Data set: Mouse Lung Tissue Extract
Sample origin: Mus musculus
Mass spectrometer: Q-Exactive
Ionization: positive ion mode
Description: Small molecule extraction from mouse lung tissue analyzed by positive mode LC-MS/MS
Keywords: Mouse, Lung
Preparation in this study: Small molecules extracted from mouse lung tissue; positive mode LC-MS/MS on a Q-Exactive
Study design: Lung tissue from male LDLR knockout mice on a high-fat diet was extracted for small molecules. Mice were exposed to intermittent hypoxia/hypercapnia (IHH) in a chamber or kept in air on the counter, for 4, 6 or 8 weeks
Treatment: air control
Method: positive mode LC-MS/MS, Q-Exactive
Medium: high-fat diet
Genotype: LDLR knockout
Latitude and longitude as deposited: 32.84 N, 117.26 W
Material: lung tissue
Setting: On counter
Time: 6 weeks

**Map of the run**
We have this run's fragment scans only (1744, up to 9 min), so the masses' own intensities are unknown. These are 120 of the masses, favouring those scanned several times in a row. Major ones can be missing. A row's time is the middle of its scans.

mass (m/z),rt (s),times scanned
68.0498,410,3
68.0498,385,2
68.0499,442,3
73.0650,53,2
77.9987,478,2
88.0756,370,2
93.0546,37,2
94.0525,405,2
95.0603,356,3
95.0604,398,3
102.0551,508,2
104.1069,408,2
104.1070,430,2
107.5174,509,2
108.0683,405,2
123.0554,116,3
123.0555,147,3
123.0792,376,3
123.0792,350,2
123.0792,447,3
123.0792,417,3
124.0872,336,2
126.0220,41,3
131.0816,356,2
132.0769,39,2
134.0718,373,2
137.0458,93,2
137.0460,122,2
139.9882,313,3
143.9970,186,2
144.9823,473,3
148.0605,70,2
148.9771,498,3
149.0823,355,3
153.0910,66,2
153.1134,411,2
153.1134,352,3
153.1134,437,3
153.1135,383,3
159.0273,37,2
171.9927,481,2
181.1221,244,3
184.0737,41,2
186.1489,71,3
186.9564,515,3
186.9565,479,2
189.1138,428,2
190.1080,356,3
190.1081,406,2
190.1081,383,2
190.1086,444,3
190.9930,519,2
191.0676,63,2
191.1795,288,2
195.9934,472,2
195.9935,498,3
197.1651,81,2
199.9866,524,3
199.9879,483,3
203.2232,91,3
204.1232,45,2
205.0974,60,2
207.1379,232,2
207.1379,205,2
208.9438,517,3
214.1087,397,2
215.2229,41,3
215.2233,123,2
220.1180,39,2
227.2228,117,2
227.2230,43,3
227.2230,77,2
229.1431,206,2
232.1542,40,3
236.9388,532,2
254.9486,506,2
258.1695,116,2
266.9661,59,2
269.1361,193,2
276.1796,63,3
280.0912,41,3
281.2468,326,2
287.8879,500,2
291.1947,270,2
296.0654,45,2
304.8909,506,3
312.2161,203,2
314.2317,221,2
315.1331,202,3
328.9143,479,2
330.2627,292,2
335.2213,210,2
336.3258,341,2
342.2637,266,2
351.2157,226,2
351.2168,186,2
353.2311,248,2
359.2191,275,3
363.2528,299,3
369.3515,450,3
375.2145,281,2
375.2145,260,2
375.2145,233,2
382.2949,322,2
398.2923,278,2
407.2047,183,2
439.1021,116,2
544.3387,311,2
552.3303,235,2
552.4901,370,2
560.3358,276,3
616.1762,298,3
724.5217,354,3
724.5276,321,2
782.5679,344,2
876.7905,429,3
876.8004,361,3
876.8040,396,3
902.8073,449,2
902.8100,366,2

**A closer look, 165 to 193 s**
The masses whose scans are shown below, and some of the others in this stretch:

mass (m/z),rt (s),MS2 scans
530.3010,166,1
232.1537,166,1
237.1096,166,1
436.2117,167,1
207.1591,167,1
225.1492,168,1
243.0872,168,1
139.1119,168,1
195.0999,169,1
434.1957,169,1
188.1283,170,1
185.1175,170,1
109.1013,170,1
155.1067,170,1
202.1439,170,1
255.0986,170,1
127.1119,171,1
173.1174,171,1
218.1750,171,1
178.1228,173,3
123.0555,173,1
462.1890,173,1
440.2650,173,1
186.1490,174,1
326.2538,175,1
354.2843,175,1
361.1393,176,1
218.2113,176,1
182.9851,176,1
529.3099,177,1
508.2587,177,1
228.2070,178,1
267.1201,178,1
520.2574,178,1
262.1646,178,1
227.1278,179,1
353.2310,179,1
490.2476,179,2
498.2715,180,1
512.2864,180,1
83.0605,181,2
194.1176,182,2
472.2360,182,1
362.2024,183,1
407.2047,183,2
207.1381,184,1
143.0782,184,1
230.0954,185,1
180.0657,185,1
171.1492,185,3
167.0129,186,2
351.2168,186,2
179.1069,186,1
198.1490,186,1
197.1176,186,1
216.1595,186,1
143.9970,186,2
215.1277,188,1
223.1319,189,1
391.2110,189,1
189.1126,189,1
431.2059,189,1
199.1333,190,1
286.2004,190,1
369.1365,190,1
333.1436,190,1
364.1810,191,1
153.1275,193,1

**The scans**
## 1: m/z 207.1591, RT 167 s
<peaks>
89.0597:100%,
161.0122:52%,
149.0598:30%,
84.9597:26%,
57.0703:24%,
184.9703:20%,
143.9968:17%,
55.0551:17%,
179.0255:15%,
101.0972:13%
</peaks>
[M+H]+ of C10H22O4, probably Triethylene glycol monobutyl ether, CCCCOCCOCCOCCO.

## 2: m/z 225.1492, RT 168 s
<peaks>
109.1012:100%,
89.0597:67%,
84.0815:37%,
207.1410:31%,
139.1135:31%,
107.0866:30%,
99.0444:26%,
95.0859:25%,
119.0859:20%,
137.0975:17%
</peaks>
Low-mass fragments fit 119.0859 C9H11+, 109.1012 C8H13+, 107.0866 C8H11+, 95.0859 C7H11+, 89.0597 C4H9O2+. Possible markers: 89.0597 (polyethylene glycol unit).

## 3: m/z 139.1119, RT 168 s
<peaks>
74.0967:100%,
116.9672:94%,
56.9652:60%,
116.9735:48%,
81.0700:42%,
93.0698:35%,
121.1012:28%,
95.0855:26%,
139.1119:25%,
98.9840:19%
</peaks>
The ion is C9H15O+. Some main peaks are unassigned, so the spectrum may be mixed.

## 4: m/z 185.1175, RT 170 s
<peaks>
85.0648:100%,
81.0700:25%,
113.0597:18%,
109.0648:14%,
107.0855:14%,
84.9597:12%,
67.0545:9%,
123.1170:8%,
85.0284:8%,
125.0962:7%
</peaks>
The ion is C10H17O3+. (p = 0.99).
Peaks: 67.0545 C5H7+; 81.0700 C6H9+; 85.0284 C4H5O2+; 85.0648 C5H9O+; 107.0855 C8H11+; 109.0648 C7H9O+; 113.0597 C6H9O2+; 123.1170 C9H15+; 125.0962 C8H13O+

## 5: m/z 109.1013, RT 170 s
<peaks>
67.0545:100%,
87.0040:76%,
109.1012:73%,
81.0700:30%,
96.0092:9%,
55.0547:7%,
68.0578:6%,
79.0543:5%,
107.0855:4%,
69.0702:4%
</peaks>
The ion is C8H13+. (p = 1.00).
Peaks: 55.0547 C4H7+; 67.0545 C5H7+; 79.0543 C6H7+; 81.0700 C6H9+; 109.1012 C8H13+ precursor

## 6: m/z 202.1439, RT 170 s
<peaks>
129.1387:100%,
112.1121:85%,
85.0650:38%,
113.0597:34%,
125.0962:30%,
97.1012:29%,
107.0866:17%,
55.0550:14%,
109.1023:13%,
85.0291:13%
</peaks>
Best ion formula, uncertain: C10H20NO3+. (p = 0.64).
Peaks: 55.0550 C4H7+; 85.0291 C4H5O2+; 85.0650 C5H9O+; 97.1012 C7H13+; 107.0866 C8H11+; 109.1023 C8H13+; 113.0597 C6H9O2+; 125.0962 C8H13O+

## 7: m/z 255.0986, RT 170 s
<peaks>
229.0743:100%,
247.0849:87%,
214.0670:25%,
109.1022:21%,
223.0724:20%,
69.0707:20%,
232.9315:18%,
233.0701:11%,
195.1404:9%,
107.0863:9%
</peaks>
Mass differences fit CH4O to 223.0724. Low-mass fragments fit 109.1022 C8H13+, 107.0863 C8H11+, 69.0707 C5H9+.

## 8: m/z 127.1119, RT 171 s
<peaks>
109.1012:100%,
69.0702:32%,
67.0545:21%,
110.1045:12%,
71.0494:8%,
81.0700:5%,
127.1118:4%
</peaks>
The ion is C8H15O+. (p = 1.00).
Peaks: 67.0545 C5H7+; 69.0702 C5H9+; 71.0494 C4H7O+; 81.0700 C6H9+; 109.1012 C8H13+; 127.1118 C8H15O+ precursor

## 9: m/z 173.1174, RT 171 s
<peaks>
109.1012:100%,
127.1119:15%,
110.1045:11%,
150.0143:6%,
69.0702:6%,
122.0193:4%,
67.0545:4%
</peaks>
C9H17O3+; most likely C9H16O3 as [M+H]+. No structure assigned. (p = 0.93).
Peaks: 67.0545 C5H7+; 69.0702 C5H9+; 109.1012 C8H13+; 127.1119 C8H15O+

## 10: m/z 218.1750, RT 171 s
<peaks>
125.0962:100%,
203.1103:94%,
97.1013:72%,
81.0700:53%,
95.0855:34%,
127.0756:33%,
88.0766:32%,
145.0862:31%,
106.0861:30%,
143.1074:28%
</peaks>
The ion is C11H24NO3+. (p = 0.94).
Peaks: 81.0700 C6H9+; 95.0855 C7H11+; 97.1013 C7H13+; 125.0962 C8H13O+; 143.1074 C8H15O2+; 145.0862 C7H13O3+

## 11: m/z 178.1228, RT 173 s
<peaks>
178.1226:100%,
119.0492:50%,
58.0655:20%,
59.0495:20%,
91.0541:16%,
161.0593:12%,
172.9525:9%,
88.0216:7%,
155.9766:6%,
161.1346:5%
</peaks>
[M]+ of C11H16NO, probably trimethyl(phenacyl)azanium, C[N+](C)(C)CC(=O)c1ccccc1. This scan alone may not settle the call. (p = 0.72).
Peaks: 58.0655 C3H8N+ dimethyliminium; 59.0495 C3H7O+; 91.0541 C7H7+; 119.0492 C8H7O+; 178.1226 C11H16NO+ precursor
Ranked candidates for C11H16NO [M]+: trimethyl(phenacyl)azanium, C[N+](C)(C)CC(=O)c1ccccc1: 0.72; something else: 0.28

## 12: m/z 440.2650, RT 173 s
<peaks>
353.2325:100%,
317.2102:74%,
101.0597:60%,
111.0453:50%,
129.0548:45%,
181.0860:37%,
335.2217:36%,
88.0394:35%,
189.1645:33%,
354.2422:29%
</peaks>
Tentative formulas, best first: C23H38NO7+, score 0.59. Assuming C23H38NO7+: assigned product ions: 353.2325 C20H33O5+, 335.2217 C20H31O4+, 317.2102 C20H29O3+, 189.1645 C14H21+, 181.0860 C10H13O3+, 129.0548 C6H9O3+, 111.0453 C6H7O2+, 101.0597 C5H9O2+.

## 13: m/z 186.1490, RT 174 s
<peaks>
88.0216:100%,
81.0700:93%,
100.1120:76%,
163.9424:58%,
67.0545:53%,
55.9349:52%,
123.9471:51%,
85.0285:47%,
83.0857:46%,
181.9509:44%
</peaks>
The ion is C10H20NO2+. Some main peaks are unassigned, so the spectrum may be mixed.

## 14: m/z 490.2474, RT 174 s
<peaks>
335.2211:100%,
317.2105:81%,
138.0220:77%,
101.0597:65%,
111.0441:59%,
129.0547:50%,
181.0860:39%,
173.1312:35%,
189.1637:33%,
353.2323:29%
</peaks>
Not annotated.

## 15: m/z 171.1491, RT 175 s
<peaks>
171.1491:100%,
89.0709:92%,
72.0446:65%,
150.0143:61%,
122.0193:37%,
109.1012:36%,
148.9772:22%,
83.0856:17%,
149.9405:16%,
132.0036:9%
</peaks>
Tentatively 3-Cyclohexyl-1,1-dimethylurea, CN(C)C(=O)NC1CCCCC1 (C9H18N2O, [M+H]+). (p = 0.61).
Peaks: 72.0446 C3H6NO+; 83.0856 C6H11+; 89.0709 C3H9N2O+; 109.1012 C8H13+; 171.1491 C9H19N2O+ precursor
Ranked candidates for C9H18N2O [M+H]+: 3-Cyclohexyl-1,1-dimethylurea, CN(C)C(=O)NC1CCCCC1: 0.61; something else: 0.39

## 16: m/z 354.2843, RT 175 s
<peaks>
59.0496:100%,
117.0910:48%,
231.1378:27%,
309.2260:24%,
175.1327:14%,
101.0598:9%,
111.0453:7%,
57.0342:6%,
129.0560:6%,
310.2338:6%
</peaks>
C17H40NO6+; most likely C17H36O6 as [M+NH4]+. No structure assigned. (p = 0.92).
Peaks: 57.0342 C3H5O+; 59.0496 C3H7O+; 101.0598 C5H9O2+; 111.0453 C6H7O2+; 117.0910 C6H13O2+; 175.1327 C9H19O3+; 309.2260 C15H33O6+
Ranked candidates for C17H36O6 [M+NH4]+: CCOCC(C)OCC(C)OCC(C)OCC(C)OCC(C)O: 0.46; CCOC(C)COC(C)COC(C)COC(C)COC(C)CO: 0.29; something else: 0.25

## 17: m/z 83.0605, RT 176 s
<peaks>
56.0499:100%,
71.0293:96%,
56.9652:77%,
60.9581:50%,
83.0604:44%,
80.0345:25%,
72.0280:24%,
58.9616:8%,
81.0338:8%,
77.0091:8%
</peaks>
Best ion formula, uncertain: C4H7N2+. The call may need more than this one scan. Some main peaks are unassigned, so the spectrum may be mixed.

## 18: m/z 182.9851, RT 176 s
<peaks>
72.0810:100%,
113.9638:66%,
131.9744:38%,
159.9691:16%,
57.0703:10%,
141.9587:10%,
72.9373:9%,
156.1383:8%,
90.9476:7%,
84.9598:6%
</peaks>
Reads as iron adduct ion (FeC5H7N2O2+). (p = 0.82)

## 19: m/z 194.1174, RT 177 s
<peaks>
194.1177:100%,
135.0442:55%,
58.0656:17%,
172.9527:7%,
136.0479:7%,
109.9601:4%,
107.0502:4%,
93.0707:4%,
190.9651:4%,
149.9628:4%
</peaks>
C11H16NO2+; most likely C11H15NO2 as [M+H]+. No structure assigned. (p = 0.86).
Peaks: 58.0656 C3H8N+; 93.0707 C7H9+; 107.0502 C7H7O+; 135.0442 C8H7O2+; 194.1177 C11H16NO2+ precursor

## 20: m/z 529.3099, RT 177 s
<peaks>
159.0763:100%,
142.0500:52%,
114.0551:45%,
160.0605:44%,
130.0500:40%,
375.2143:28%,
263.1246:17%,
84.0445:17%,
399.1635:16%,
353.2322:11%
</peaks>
Low-mass fragments fit 142.0500 C6H8NO3+, 130.0500 C5H8NO3+, 114.0551 C5H8NO2+, 84.0445 C4H6NO+. Possible markers: 84.0445 (glutamate or glutamine fragment).

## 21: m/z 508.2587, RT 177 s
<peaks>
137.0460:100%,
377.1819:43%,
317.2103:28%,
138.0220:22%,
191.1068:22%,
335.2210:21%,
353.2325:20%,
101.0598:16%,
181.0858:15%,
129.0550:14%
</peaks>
No confident match or formula.

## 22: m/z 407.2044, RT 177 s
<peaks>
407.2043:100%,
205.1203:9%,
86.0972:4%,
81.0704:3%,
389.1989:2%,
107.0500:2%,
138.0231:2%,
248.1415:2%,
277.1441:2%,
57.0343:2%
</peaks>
Low-mass fragments fit 107.0500 C7H7O+, 86.0972 C5H12N+, 81.0704 C6H9+, 57.0343 C3H5O+. Possible markers: 86.0972 (leucine or isoleucine immonium).

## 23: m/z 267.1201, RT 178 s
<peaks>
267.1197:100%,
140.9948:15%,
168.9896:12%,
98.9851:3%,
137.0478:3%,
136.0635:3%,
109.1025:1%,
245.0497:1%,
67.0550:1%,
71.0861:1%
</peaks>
C12H20NaO5+; most likely C12H20O5 as [M+Na]+. No structure assigned. This ion alone may not settle the call. (p = 0.92).
Peaks: 67.0550 C5H7+; 71.0861 C5H11+; 267.1197 C12H20NaO5+ precursor

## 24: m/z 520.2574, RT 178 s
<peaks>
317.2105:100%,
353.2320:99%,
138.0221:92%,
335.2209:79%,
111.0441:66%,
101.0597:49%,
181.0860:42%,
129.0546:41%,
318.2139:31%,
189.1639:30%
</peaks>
Unassigned.

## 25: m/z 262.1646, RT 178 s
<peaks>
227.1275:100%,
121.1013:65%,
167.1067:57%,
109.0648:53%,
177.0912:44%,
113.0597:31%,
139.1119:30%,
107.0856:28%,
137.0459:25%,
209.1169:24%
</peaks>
Elutes with scan 23, and together they fit one molecule, C12H20O5, as [M+Na]+ there and [M+NH4]+ here. That would make the ion C12H24NO5+.
Peaks: 107.0856 C8H11+; 109.0648 C7H9O+; 113.0597 C6H9O2+; 121.1013 C9H13+; 139.1119 C9H15O+; 167.1067 C10H15O2+; 177.0912 C11H13O2+; 209.1169 C12H17O3+; 227.1275 C12H19O4+

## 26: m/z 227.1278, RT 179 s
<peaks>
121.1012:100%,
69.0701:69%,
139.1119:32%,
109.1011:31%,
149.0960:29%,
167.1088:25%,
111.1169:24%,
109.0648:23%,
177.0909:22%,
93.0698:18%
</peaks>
Low-mass fragments fit 121.1012 C9H13+, 111.1169 C8H15+, 109.1011 C8H13+, 93.0698 C7H9+, 69.0701 C5H9+.

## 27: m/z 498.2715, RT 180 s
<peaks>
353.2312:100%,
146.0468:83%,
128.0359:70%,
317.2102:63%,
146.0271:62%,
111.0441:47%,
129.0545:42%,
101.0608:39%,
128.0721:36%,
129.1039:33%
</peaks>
Low-mass fragments fit 101.0608 C5H9O2+.

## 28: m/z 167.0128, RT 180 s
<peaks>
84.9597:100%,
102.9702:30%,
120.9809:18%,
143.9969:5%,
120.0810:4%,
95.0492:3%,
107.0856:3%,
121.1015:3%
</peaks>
Likely inorganic or metal-containing ion. (p = 0.80)

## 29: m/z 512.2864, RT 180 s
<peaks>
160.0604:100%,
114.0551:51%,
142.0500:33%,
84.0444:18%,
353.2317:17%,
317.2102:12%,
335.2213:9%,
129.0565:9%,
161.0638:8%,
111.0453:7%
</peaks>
Low-mass fragments fit 142.0500 C6H8NO3+, 114.0551 C5H8NO2+, 84.0444 C4H6NO+. Possible markers: 84.0444 (glutamate or glutamine fragment).

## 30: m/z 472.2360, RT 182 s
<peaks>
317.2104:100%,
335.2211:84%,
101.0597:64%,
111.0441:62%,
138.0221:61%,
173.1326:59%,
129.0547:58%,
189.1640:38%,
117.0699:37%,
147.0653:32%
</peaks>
Low-mass fragments fit 173.1326 C13H17+, 117.0699 C9H9+.

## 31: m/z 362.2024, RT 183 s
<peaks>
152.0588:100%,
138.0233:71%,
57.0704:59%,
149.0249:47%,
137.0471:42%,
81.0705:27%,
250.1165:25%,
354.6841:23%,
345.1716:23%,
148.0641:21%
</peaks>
Low-mass fragments fit 81.0705 C6H9+, 57.0704 C4H9+.

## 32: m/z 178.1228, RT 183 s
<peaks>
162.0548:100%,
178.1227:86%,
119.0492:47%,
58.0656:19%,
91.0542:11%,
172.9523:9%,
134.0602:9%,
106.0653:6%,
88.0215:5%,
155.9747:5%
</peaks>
Best ion formula, uncertain: C11H16NO+.

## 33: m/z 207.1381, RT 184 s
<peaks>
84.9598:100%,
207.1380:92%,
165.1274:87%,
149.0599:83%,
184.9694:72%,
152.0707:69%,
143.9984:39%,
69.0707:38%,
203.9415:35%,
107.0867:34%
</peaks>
The ion is C13H19O2+. (p = 0.97).
Peaks: 69.0707 C5H9+; 107.0867 C8H11+; 149.0599 C9H9O2+; 165.1274 C11H17O+; 207.1380 C13H19O2+ precursor

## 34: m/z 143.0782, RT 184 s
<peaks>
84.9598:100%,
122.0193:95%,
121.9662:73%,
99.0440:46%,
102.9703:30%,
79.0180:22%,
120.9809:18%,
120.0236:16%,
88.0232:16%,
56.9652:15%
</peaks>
Unknown.

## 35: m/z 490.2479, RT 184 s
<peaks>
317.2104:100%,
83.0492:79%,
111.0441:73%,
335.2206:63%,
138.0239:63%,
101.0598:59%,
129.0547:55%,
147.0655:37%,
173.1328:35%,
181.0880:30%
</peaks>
Low-mass fragments fit 173.1328 C13H17+.

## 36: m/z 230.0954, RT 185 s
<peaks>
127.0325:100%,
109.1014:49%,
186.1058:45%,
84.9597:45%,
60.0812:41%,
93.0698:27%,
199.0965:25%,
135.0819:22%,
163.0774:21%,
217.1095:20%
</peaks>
The ion is C9H16N3O2S+. (p = 0.94).
Peaks: 60.0812 C3H10N+; 93.0698 C7H9+; 109.1014 C8H13+; 127.0325 C5H7N2S+; 186.1058 C8H16N3S+

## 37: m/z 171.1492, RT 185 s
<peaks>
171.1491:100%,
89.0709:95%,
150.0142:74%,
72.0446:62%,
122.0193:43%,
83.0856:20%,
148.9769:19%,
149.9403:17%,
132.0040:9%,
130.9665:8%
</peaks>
Tentatively 3-Cyclohexyl-1,1-dimethylurea, CN(C)C(=O)NC1CCCCC1 (C9H18N2O, [M+H]+). (p = 0.61).
Peaks: 72.0446 C3H6NO+; 83.0856 C6H11+; 89.0709 C3H9N2O+; 171.1491 C9H19N2O+ precursor
Ranked candidates for C9H18N2O [M+H]+: 3-Cyclohexyl-1,1-dimethylurea, CN(C)C(=O)NC1CCCCC1: 0.61; something else: 0.39

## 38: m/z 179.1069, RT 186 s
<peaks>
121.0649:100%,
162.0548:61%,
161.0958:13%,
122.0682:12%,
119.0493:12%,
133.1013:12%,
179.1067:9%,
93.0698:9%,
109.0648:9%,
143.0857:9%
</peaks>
The ion is C11H15O2+. (p = 0.99).
Peaks: 93.0698 C7H9+; 109.0648 C7H9O+; 119.0493 C8H7O+; 121.0649 C8H9O+; 133.1013 C10H13+; 143.0857 C11H11+; 161.0958 C11H13O+; 179.1067 C11H15O2+ precursor

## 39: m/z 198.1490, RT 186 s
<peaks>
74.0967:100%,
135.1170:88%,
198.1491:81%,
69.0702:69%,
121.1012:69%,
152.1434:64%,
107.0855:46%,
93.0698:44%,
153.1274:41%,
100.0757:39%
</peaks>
Best ion formula, uncertain: C11H20NO2+. (p = 0.72).
Peaks: 69.0702 C5H9+; 74.0967 C4H12N+; 93.0698 C7H9+; 100.0757 C5H10NO+; 107.0855 C8H11+; 121.1012 C9H13+; 135.1170 C10H15+; 152.1434 C10H18N+; 153.1274 C10H17O+; 198.1491 C11H20NO2+ precursor

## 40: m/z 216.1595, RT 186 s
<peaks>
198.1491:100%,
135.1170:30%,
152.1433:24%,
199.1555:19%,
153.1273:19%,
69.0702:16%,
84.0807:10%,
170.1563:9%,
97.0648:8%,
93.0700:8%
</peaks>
C11H22NO3+; most likely C11H21NO3 as [M+H]+. No structure assigned. (p = 0.95).
Peaks: 69.0702 C5H9+; 84.0807 C5H10N+; 93.0700 C7H9+; 97.0648 C6H9O+; 135.1170 C10H15+; 152.1433 C10H18N+; 153.1273 C10H17O+; 198.1491 C11H20NO2+
Ranked candidates for C11H21NO3 [M+H]+: 11-amino-11-oxoundecanoic acid, NC(=O)CCCCCCCCCC(=O)O (in silico): 0.19; 11-amino-2-oxoundecanoic acid, NCCCCCCCCCC(=O)C(=O)O: 0.03; something else: 0.78

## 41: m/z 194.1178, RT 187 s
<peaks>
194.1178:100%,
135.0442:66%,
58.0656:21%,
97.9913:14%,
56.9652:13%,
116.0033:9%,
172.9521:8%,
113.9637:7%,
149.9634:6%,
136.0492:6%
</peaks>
C11H16NO2+; most likely C11H15NO2 as [M+H]+. No structure assigned. (p = 0.82).
Peaks: 58.0656 C3H8N+; 135.0442 C8H7O2+; 194.1178 C11H16NO2+ precursor

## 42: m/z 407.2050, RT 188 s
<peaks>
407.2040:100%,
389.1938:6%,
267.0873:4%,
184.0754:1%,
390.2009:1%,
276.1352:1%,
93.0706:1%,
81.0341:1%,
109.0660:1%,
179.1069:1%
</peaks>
Mass differences fit H2O to 389.1938. Low-mass fragments fit 109.0660 C7H9O+, 93.0706 C7H9+, 81.0341 C5H5O+.

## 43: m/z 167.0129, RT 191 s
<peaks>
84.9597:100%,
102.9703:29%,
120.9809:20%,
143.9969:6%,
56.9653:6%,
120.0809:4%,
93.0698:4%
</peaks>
Likely inorganic or metal-containing ion. (p = 0.80)

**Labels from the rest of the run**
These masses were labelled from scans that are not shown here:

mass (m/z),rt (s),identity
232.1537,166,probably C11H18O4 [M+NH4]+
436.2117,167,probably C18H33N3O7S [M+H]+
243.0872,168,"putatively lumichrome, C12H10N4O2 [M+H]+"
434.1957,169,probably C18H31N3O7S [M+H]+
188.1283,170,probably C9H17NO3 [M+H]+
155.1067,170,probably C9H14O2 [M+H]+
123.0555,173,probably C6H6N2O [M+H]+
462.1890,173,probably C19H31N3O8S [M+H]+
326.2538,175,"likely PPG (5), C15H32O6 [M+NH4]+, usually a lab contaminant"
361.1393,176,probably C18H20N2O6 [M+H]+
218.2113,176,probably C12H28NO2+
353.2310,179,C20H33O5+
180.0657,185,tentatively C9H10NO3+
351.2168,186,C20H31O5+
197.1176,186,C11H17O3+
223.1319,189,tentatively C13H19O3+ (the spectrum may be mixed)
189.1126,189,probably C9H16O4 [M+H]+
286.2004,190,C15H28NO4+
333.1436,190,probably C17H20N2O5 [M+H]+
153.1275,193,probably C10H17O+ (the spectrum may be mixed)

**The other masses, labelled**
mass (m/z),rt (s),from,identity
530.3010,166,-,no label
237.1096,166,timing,probably [M+Na]+ of the molecule that gives 232.1537 (C11H18O4)
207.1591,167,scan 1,"likely Triethylene glycol monobutyl ether, C10H22O4 [M+H]+, usually a lab contaminant"
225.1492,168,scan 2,no label
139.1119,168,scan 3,probably C9H15O+ (the spectrum may be mixed)
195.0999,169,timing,probably [M+Na]+ of the molecule that gives 173.1174 (C9H16O3)
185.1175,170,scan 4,C10H17O3+
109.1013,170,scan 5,C8H13+
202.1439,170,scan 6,tentatively C10H20NO3+
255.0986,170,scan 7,no label
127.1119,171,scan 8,C8H15O+
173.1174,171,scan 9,probably C9H16O3 [M+H]+
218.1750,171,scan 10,C11H24NO3+
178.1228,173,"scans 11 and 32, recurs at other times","likely trimethyl(phenacyl)azanium, C11H16NO [M]+ (perhaps background, or a peak's tail)"
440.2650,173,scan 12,no label
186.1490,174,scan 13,probably C10H20NO2+ (the spectrum may be mixed)
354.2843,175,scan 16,probably C17H36O6 [M+NH4]+
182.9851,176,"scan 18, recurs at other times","probably an iron adduct ion (perhaps background, or a peak's tail)"
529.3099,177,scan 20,no label
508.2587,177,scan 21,no label
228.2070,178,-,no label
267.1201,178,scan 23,probably C12H20O5 [M+Na]+
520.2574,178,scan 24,no label
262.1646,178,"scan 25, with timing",probably [M+NH4]+ of the molecule that gives 267.1201 (C12H20O5)
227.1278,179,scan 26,no label
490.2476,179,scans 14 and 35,no label
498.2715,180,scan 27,no label
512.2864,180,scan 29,no label
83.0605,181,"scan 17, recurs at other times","tentatively C4H7N2+ (the spectrum may be mixed) (perhaps background, or a peak's tail)"
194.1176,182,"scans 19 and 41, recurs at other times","probably C11H15NO2 [M+H]+ (perhaps background, or a peak's tail)"
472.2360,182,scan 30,no label
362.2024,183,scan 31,no label
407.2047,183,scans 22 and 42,no label
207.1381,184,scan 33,C13H19O2+
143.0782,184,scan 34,no label
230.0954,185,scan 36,C9H16N3O2S+
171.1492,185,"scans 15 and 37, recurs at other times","tentatively 3-Cyclohexyl-1,1-dimethylurea, C9H18N2O [M+H]+ (perhaps background, or a peak's tail)"
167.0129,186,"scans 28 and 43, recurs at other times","probably an inorganic or metal-containing ion (perhaps background, or a peak's tail)"
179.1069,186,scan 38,C11H15O2+
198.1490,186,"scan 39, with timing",probably [M+H-H2O]+ of the molecule that gives 216.1595 (C11H21NO3)
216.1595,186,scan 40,probably C11H21NO3 [M+H]+
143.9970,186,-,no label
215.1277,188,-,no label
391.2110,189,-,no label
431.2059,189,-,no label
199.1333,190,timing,probably [M+H-NH3]+ of the molecule that gives 216.1595 (C11H21NO3)
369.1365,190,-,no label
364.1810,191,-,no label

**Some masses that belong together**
- At 166 s, 2 masses probably come from one molecule, C11H18O4: 232.1537 [M+NH4]+ and 237.1096 [M+Na]+.
- At 171 s, 2 masses probably come from one molecule, C9H16O3: 173.1174 [M+H]+ and 195.0999 [M+Na]+.
- At 178 s, 2 masses probably come from one molecule, C12H20O5: 267.1201 [M+Na]+ and 262.1646 [M+NH4]+.
- At 186 s, 3 masses probably come from one molecule, C11H21NO3: 216.1595 [M+H]+, 198.1490 [M+H-H2O]+ and 199.1333 [M+H-NH3]+.